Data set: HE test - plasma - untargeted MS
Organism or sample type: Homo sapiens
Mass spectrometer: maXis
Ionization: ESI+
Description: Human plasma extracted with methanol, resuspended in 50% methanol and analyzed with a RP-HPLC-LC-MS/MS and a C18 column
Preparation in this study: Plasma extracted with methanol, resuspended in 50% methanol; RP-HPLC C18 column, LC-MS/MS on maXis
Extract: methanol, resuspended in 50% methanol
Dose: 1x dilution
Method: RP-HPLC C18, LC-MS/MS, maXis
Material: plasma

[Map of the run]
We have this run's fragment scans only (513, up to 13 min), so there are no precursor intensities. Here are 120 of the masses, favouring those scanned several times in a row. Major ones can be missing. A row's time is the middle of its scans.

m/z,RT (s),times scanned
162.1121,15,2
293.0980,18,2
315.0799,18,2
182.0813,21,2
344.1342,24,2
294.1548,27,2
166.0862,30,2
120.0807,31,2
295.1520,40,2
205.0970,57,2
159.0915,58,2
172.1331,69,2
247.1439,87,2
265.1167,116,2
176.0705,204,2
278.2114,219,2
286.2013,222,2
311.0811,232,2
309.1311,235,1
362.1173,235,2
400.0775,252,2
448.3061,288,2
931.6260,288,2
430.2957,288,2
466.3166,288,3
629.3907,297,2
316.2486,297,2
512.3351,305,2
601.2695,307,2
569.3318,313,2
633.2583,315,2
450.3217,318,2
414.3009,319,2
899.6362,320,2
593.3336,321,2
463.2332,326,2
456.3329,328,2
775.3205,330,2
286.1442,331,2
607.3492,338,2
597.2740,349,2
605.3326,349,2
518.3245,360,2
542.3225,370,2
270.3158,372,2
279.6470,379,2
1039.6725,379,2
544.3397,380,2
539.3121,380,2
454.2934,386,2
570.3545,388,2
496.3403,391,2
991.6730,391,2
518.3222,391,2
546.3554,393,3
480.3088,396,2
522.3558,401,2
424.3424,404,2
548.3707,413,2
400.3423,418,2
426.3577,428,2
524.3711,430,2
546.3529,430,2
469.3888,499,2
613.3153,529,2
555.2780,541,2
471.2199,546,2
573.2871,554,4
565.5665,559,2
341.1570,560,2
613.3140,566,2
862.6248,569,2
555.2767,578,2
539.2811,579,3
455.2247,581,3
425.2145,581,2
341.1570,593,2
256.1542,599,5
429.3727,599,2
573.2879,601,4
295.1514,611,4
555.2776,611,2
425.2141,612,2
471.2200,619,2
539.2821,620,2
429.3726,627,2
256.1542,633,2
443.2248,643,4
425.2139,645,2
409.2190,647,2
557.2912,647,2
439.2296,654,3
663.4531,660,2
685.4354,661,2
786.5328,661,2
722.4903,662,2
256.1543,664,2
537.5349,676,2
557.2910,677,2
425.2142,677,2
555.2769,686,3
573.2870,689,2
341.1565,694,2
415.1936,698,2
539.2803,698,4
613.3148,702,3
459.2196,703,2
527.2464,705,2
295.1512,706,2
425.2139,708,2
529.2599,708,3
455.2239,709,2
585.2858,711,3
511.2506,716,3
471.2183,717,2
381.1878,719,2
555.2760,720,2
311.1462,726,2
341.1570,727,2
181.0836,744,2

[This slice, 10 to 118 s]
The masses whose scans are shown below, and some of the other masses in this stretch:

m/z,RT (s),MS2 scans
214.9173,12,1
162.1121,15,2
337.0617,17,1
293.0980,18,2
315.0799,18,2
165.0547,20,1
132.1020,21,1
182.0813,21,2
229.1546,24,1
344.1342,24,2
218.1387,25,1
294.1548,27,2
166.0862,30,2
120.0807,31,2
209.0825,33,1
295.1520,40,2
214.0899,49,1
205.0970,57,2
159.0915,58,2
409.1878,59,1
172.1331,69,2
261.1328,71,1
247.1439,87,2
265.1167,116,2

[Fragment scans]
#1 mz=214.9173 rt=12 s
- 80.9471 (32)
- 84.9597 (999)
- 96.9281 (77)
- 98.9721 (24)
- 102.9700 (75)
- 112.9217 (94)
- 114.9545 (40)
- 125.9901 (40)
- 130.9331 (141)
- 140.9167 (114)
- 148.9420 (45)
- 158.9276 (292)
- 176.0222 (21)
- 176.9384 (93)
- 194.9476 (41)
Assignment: Reads as inorganic or metal-containing ion.

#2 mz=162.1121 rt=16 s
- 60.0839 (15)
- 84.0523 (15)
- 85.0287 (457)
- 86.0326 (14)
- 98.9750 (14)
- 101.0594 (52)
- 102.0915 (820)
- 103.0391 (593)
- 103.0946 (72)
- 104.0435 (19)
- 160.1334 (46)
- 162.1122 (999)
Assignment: Ion formula C7H16NO3+; adduct and structure open.
Fragment ions:
- 85.0287 C4H5O2+
- 101.0594 C5H9O2+ loss of C2H7NO
- 102.0915 C5H12NO+ loss of C2H4O2
- 103.0391 C4H7O3+ loss of C3H9N
- 162.1122 C7H16NO3+ precursor

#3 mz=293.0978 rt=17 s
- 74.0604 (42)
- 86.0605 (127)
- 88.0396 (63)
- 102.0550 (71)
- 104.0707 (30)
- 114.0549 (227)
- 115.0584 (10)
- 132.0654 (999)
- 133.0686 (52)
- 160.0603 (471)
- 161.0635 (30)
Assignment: Putatively EDTA (C10H16N2O8, [M+H]+): O=C(O)CN(CCN(CC(=O)O)CC(=O)O)CC(=O)O A positional isomer or stereoisomer could give the same spectrum.
Fragment ions:
- 74.0604 C3H8NO+
- 86.0605 C4H8NO+
- 88.0396 C3H6NO2+
- 102.0550 C4H8NO2+
- 104.0707 C4H10NO2+
- 114.0549 C5H8NO2+
- 132.0654 C5H10NO3+
- 160.0603 C6H10NO4+ from *CCN(CC(=O)O)CC(=O)O

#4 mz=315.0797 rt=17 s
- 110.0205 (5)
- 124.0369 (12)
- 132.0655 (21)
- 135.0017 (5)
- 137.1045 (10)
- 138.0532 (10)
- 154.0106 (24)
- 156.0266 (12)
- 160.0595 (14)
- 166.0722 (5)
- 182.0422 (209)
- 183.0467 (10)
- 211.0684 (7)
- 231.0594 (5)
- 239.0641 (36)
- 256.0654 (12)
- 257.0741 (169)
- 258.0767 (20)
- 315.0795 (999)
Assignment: Elutes with scan 3, and the two masses fit one molecule, C10H16N2O8, as [M+H]+ there and [M+Na]+ here. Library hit: EDTA; C10H16N2O8; [M+Na]+; C(=O)(O)CN(CCN(CC(=O)O)CC(=O)O)CC(=O)O.
Fragment ions:
- 138.0532 C5H9NNaO2+
- 154.0106 C4H5NNaO4+
- 156.0266 C4H7NNaO4+
- 182.0422 C6H9NNaO4+
- 239.0641 C8H12N2NaO5+ loss of C2H4O3
- 257.0741 C8H14N2NaO6+ loss of C2H2O2
- 315.0795 C10H16N2NaO8+ precursor

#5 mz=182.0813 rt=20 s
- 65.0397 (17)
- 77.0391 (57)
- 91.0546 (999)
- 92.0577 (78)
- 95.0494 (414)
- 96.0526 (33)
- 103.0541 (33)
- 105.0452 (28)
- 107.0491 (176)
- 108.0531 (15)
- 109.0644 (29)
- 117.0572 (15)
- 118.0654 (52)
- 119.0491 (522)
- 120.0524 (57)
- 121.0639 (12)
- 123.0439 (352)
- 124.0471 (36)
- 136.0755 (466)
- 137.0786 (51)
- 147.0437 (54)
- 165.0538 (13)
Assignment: Neutral formula C9H11NO3 ([M+H]+); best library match Tyrosine, SMILES NC(Cc1ccc(O)cc1)C(=O)O.
Fragment ions:
- 77.0391 C6H5+ phenyl
- 91.0546 C7H7+ benzyl/tropylium
- 95.0494 C6H7O+ from *c1ccc(O)cc1
- 103.0541 C8H7+ loss of CH5NO3
- 107.0491 C7H7O+ hydroxybenzyl
- 109.0644 C7H9O+ from *Cc1ccc(O)cc1
- 118.0654 C8H8N+ loss of CH2O2 + H2O
- 119.0491 C8H7O+ loss of CH5NO2
- 121.0639 C8H9O+ loss of CH3NO2
- 136.0755 C8H10NO+ tyrosine immonium
- 147.0437 C9H7O2+ loss of H2O + NH3
- 165.0538 C9H9O3+ loss of NH3

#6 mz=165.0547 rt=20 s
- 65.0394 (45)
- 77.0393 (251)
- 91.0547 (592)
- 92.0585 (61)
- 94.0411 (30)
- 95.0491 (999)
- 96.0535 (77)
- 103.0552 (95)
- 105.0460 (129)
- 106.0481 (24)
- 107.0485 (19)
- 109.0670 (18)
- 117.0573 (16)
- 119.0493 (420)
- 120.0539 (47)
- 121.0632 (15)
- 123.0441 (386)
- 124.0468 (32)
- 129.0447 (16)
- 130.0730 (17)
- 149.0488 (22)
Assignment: Ion formula C9H9O3+; adduct and structure open.
Fragment ions:
- 65.0394 C5H5+
- 77.0393 C6H5+ loss of C3H4O3
- 91.0547 C7H7+ loss of C2H2O3
- 95.0491 C6H7O+ loss of C3H2O2
- 103.0552 C8H7+ loss of CH2O3
- 119.0493 C8H7O+ loss of CH2O2

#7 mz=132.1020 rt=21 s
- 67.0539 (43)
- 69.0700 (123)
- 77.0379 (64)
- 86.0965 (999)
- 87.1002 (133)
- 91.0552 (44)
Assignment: Tentatively Leucine, CC(C)CC(N)C(=O)O or a related isomer (C6H13NO2, [M+H]+).
Fragment ions:
- 67.0539 C5H7+
- 69.0700 C5H9+ loss of CH5NO2
- 86.0965 C5H12N+ loss of CH2O2

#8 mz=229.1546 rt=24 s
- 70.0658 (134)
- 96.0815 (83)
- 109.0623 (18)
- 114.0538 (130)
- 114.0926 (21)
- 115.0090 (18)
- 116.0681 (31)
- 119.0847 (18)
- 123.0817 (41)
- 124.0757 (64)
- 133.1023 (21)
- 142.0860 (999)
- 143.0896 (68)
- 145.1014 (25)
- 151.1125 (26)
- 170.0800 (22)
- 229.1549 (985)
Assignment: [M]+ of C11H21N2O3; best candidate, uncertain: Tmap, CC(C(=O)N1CCCC1C(=O)[O-])[N+](C)(C)C.
Fragment ions:
- 70.0658 C4H8N+
- 96.0815 C6H10N+
- 124.0757 C7H10NO+
- 142.0860 C7H12NO2+ loss of C4H9NO
- 229.1549 C11H21N2O3+ precursor
Ranked candidates:
- 68% Tmap, CC(C(=O)N1CCCC1C(=O)[O-])[N+](C)(C)C as [M]+
- 3% C[N+](C)(C)CCC(=O)N1CCCC1C(=O)O as [M]+ (in silico)
- 29% none of these

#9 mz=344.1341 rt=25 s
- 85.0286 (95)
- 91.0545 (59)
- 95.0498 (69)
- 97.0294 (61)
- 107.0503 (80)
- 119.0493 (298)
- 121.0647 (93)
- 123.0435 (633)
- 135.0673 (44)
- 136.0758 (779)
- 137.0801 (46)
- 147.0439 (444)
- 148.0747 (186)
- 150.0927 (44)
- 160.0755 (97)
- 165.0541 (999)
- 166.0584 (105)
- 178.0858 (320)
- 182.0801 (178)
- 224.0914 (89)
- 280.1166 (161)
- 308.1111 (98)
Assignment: Ion C15H22NO8+, likely [M+H]+ of C15H21NO8; structure open.
Fragment ions:
- 85.0286 C4H5O2+
- 91.0545 C7H7+
- 95.0498 C6H7O+
- 97.0294 C5H5O2+
- 119.0493 C8H7O+
- 121.0647 C8H9O+
- 136.0758 C8H10NO+
- 147.0439 C9H7O2+
- 160.0755 C10H10NO+
- 165.0541 C9H9O3+
- 178.0858 C10H12NO2+
- 224.0914 C11H14NO4+
Ranked candidates for C15H21NO8 [M+H]+:
- 43% O=C(O)C(Cc1ccc(O)cc1)NC1OC(CO)C(O)C(O)C1O
- 17% beta-Glucopyranosyl-O-tyrosine, NC(Cc1ccc(OC2OC(CO)C(O)C(O)C2O)cc1)C(=O)O
- 40% none of these

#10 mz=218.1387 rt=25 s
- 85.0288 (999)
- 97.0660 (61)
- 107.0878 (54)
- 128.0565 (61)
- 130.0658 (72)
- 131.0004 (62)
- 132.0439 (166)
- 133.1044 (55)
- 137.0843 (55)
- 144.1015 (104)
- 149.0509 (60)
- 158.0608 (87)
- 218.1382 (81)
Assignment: Ion formula C10H20NO4+; adduct and structure open.
Fragment ions:
- 85.0288 C4H5O2+
- 130.0658 C9H8N+
- 144.1015 C7H14NO2+ loss of C3H6O2
- 218.1382 C10H20NO4+ precursor

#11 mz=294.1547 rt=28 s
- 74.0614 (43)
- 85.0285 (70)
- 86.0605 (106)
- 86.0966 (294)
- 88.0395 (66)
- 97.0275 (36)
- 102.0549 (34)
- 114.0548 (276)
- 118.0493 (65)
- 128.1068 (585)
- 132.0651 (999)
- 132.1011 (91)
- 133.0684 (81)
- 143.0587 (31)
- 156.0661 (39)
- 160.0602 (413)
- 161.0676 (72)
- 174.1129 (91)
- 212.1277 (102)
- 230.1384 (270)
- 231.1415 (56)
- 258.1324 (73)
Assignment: Ion C12H24NO7+, likely [M+H]+ of C12H23NO7; structure open. Likely class: Carboxylic acids and derivatives.
Fragment ions:
- 85.0285 C4H5O2+
- 86.0605 C4H8NO+
- 86.0966 C5H12N+
- 88.0395 C3H6NO2+
- 114.0548 C5H8NO2+
- 118.0493 C4H8NO3+
- 128.1068 C7H14NO+
- 132.0651 C5H10NO3+
- 132.1011 C6H14NO2+
- 160.0602 C6H10NO4+
- 174.1129 C8H16NO3+
- 212.1277 C11H18NO3+
- 230.1384 C11H20NO4+ loss of CH2O2 + H2O

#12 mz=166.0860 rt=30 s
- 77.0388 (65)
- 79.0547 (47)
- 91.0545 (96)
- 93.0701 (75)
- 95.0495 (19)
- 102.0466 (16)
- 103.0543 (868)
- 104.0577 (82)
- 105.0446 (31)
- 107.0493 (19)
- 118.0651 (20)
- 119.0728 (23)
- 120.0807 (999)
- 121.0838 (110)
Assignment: C9H11NO2, seen as [M+H]+. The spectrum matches Phenylalanine, NC(Cc1ccccc1)C(=O)O (MSI level 2).
Fragment ions:
- 79.0547 C6H7+ from *c1ccccc1
- 91.0545 C7H7+ benzyl/tropylium
- 93.0701 C7H9+ from *Cc1ccccc1
- 103.0543 C8H7+ loss of CH5NO2
- 120.0807 C8H10N+ phenylalanine immonium

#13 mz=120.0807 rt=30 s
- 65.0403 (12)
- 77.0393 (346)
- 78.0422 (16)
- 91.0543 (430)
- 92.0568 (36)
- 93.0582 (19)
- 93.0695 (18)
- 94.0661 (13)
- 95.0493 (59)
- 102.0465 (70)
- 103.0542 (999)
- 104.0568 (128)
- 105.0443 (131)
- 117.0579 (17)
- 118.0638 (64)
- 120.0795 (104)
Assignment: Ion formula C8H10N+; adduct and structure open.
Fragment ions:
- 77.0393 C6H5+ loss of C2H5N
- 91.0543 C7H7+ loss of CH3N
- 103.0542 C8H7+ loss of NH3
- 120.0795 C8H10N+ precursor

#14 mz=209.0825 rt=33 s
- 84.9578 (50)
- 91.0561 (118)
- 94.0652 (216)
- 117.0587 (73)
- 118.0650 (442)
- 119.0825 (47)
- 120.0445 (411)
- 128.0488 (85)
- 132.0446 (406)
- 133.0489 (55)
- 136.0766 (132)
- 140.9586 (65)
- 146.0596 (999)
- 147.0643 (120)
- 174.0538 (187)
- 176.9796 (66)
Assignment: Small ions: 118.0650 C8H8N+, 94.0652 C6H8N+. Formula: undetermined. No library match.

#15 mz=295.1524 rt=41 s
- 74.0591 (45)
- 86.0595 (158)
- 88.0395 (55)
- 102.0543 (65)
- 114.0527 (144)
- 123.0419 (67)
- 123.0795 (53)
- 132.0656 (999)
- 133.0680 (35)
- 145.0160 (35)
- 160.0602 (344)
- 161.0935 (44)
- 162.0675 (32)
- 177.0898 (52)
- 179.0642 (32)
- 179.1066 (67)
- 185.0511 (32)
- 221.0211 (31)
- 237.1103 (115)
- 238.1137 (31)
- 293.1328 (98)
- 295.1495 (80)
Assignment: Small ions: 132.0656 C5H10NO3+, 88.0395 C3H6NO2+, 86.0595 C4H8NO+. Formula: undetermined. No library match.

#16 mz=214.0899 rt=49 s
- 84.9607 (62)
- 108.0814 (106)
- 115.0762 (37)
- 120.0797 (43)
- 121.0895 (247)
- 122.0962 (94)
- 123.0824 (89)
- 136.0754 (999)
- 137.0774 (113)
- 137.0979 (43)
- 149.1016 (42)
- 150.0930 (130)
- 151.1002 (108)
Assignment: Ion formula probably C10H16NO2S+. This spectrum alone may not be enough to confirm it.
Fragment ions:
- 108.0814 C7H10N+
- 121.0895 C8H11N+•
- 122.0962 C8H12N+ loss of C2H4O2S
- 136.0754 C8H10NO+ loss of C2H6OS
Ranked candidates for C10H15NO2S [M+H]+:
- 26% 4-methoxy-3,5-dimethyl-2-(methylsulfinylmethyl)pyridine, COc1c(C)cnc(CS(C)=O)c1C
- 74% none of these

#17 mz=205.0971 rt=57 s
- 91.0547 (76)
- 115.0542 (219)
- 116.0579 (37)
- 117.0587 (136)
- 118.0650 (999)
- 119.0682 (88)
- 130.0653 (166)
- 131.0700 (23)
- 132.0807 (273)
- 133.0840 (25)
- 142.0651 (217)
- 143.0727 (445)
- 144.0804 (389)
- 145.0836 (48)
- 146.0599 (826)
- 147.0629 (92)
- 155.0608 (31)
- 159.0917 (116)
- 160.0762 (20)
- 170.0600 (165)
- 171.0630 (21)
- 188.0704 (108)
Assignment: Level 2: Tryptophan | C11H12N2O2 | [M+H]+ | NC(Cc1c[nH]c2ccccc12)C(=O)O Isomers are not excluded.
Fragment ions:
- 91.0547 C7H7+
- 115.0542 C9H7+ loss of C2H6N2O2
- 118.0650 C8H8N+ from *c1c[nH]c2ccccc12
- 130.0653 C9H8N+ indolylmethyl (quinolinium)
- 132.0807 C9H10N+ from *Cc1c[nH]c2ccccc12
- 142.0651 C10H8N+ loss of CH5NO2
- 143.0727 C10H9N+•
- 144.0804 C10H10N+ loss of CH3NO2
- 146.0599 C9H8NO+ loss of C2H5NO
- 159.0917 C10H11N2+ tryptophan immonium
- 170.0600 C11H8NO+ loss of H2O + NH3
- 188.0704 C11H10NO2+ loss of NH3

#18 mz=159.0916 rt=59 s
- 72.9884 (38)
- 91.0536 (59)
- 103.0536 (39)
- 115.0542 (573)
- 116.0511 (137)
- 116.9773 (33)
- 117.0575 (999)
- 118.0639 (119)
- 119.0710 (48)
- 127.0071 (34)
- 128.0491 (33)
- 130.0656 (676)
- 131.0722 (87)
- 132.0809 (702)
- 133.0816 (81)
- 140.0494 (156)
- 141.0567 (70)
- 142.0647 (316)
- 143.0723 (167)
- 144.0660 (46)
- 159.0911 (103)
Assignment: Ion C10H11N2+, likely [M+H]+ of C10H10N2; structure open. Likely class: Indoles and derivatives.
Fragment ions:
- 91.0536 C7H7+ loss of C3H4N2
- 115.0542 C9H7+ loss of CH4N2
- 117.0575 C8H7N+•
- 130.0656 C9H8N+ loss of CH3N
- 132.0809 C9H10N+ loss of HCN
- 142.0647 C10H8N+ loss of NH3
- 143.0723 C10H9N+•
- 159.0911 C10H11N2+ precursor
Ranked candidates for C10H10N2 [M+H]+:
- 39% 1,2,3,4-tetrahydropyrrolo[2,3-b]indole, c1ccc2c3c([nH]c2c1)NCC3
- 10% 3-(aziridin-2-yl)-1H-indole, c1ccc2c(C3CN3)c[nH]c2c1
- 6% 2-(1H-indol-3-yl)ethanimine, N=CCc1c[nH]c2ccccc12
- 45% none of these

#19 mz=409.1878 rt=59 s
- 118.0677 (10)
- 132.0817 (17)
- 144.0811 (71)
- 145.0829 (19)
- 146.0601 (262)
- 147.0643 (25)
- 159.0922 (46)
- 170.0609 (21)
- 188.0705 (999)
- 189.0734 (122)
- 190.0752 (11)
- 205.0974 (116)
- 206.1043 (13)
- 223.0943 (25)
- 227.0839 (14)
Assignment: Ion formula C22H25N4O4+; adduct and structure open. Likely class: Indoles and derivatives.
Fragment ions:
- 144.0811 C10H10N+
- 146.0601 C9H8NO+
- 159.0922 C10H11N2+
- 188.0705 C11H10NO2+
- 205.0974 C11H13N2O2+

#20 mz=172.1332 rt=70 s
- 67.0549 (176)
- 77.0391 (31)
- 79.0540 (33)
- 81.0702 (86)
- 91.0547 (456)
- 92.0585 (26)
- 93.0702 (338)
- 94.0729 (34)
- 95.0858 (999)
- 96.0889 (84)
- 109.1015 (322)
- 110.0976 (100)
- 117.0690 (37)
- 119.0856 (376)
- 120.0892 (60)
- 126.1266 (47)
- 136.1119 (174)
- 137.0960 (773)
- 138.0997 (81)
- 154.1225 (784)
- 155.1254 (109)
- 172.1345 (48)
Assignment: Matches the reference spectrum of gabapentin. Formula C9H17NO2, ion [M+H]+, structure NCC1(CC(=O)O)CCCCC1.
Fragment ions:
- 67.0549 C5H7+
- 77.0391 C6H5+
- 79.0540 C6H7+
- 81.0702 C6H9+ loss of C3H9NO2
- 91.0547 C7H7+
- 93.0702 C7H9+
- 95.0858 C7H11+ loss of C2H7NO2
- 109.1015 C8H13+ loss of CH5NO2
- 119.0856 C9H11+ loss of 2 H2O + NH3
- 136.1119 C9H14N+ loss of 2 H2O
- 137.0960 C9H13O+ loss of H2O + NH3
- 154.1225 C9H16NO+ loss of H2O
- 172.1345 C9H18NO2+ precursor

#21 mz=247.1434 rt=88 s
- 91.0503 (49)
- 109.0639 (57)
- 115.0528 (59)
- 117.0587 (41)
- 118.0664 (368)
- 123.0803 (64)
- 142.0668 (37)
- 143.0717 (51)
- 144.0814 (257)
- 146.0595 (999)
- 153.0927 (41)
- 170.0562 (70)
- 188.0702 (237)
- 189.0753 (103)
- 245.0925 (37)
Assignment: Neutral losses: C3H9N to 188.0702. Small ions: 144.0814 C10H10N+. Formula: undetermined. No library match.

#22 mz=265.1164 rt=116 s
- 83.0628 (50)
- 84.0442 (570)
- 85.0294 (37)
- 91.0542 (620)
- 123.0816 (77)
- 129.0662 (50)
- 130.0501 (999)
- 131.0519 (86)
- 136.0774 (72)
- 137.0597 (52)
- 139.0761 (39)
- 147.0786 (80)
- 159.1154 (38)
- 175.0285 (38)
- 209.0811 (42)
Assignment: Small ions: 130.0501 C5H8NO3+, 129.0662 C5H9N2O2+, 91.0542 C7H7+, 84.0442 C4H6NO+. Often a marker: 91.0542 (benzyl or tropylium), 84.0442 (glutamate or glutamine fragment); isomers are possible. Formula: undetermined. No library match.

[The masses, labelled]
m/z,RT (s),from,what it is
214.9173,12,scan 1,probably an inorganic or metal-containing ion
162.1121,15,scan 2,C7H16NO3+
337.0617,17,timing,"probably [M+2Na-H]+ of the molecule that gives 293.0980 (putatively EDTA), usually a lab contaminant"
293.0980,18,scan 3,"putatively EDTA, C10H16N2O8 [M+H]+, usually a lab contaminant"
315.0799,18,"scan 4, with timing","probably [M+Na]+ of the molecule that gives 293.0980 (putatively EDTA), usually a lab contaminant"
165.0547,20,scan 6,C9H9O3+
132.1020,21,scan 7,"tentatively Leucine or an isomer, C6H13NO2 [M+H]+"
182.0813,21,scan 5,"putatively Tyrosine, C9H11NO3 [M+H]+"
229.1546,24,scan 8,"tentatively Tmap, C11H21N2O3 [M]+"
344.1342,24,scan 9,probably C15H21NO8 [M+H]+
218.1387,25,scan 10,C10H20NO4+
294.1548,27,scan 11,probably C12H23NO7 [M+H]+
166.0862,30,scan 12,"putatively Phenylalanine, C9H11NO2 [M+H]+"
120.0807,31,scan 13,C8H10N+
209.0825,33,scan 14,unassigned
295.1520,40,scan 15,unassigned
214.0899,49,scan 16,tentatively C10H16NO2S+
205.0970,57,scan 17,"putatively Tryptophan, C11H12N2O2 [M+H]+"
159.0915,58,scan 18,probably C10H10N2 [M+H]+
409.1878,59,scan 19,C22H25N4O4+
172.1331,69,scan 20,"putatively gabapentin, C9H17NO2 [M+H]+"
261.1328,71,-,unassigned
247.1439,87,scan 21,unassigned
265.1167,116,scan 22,unassigned

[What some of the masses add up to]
- At 18 s, 3 masses probably come from one molecule, putatively EDTA (C10H16N2O8), usually a lab contaminant: 293.0980 [M+H]+, 315.0799 [M+Na]+ and 337.0617 [M+2Na-H]+.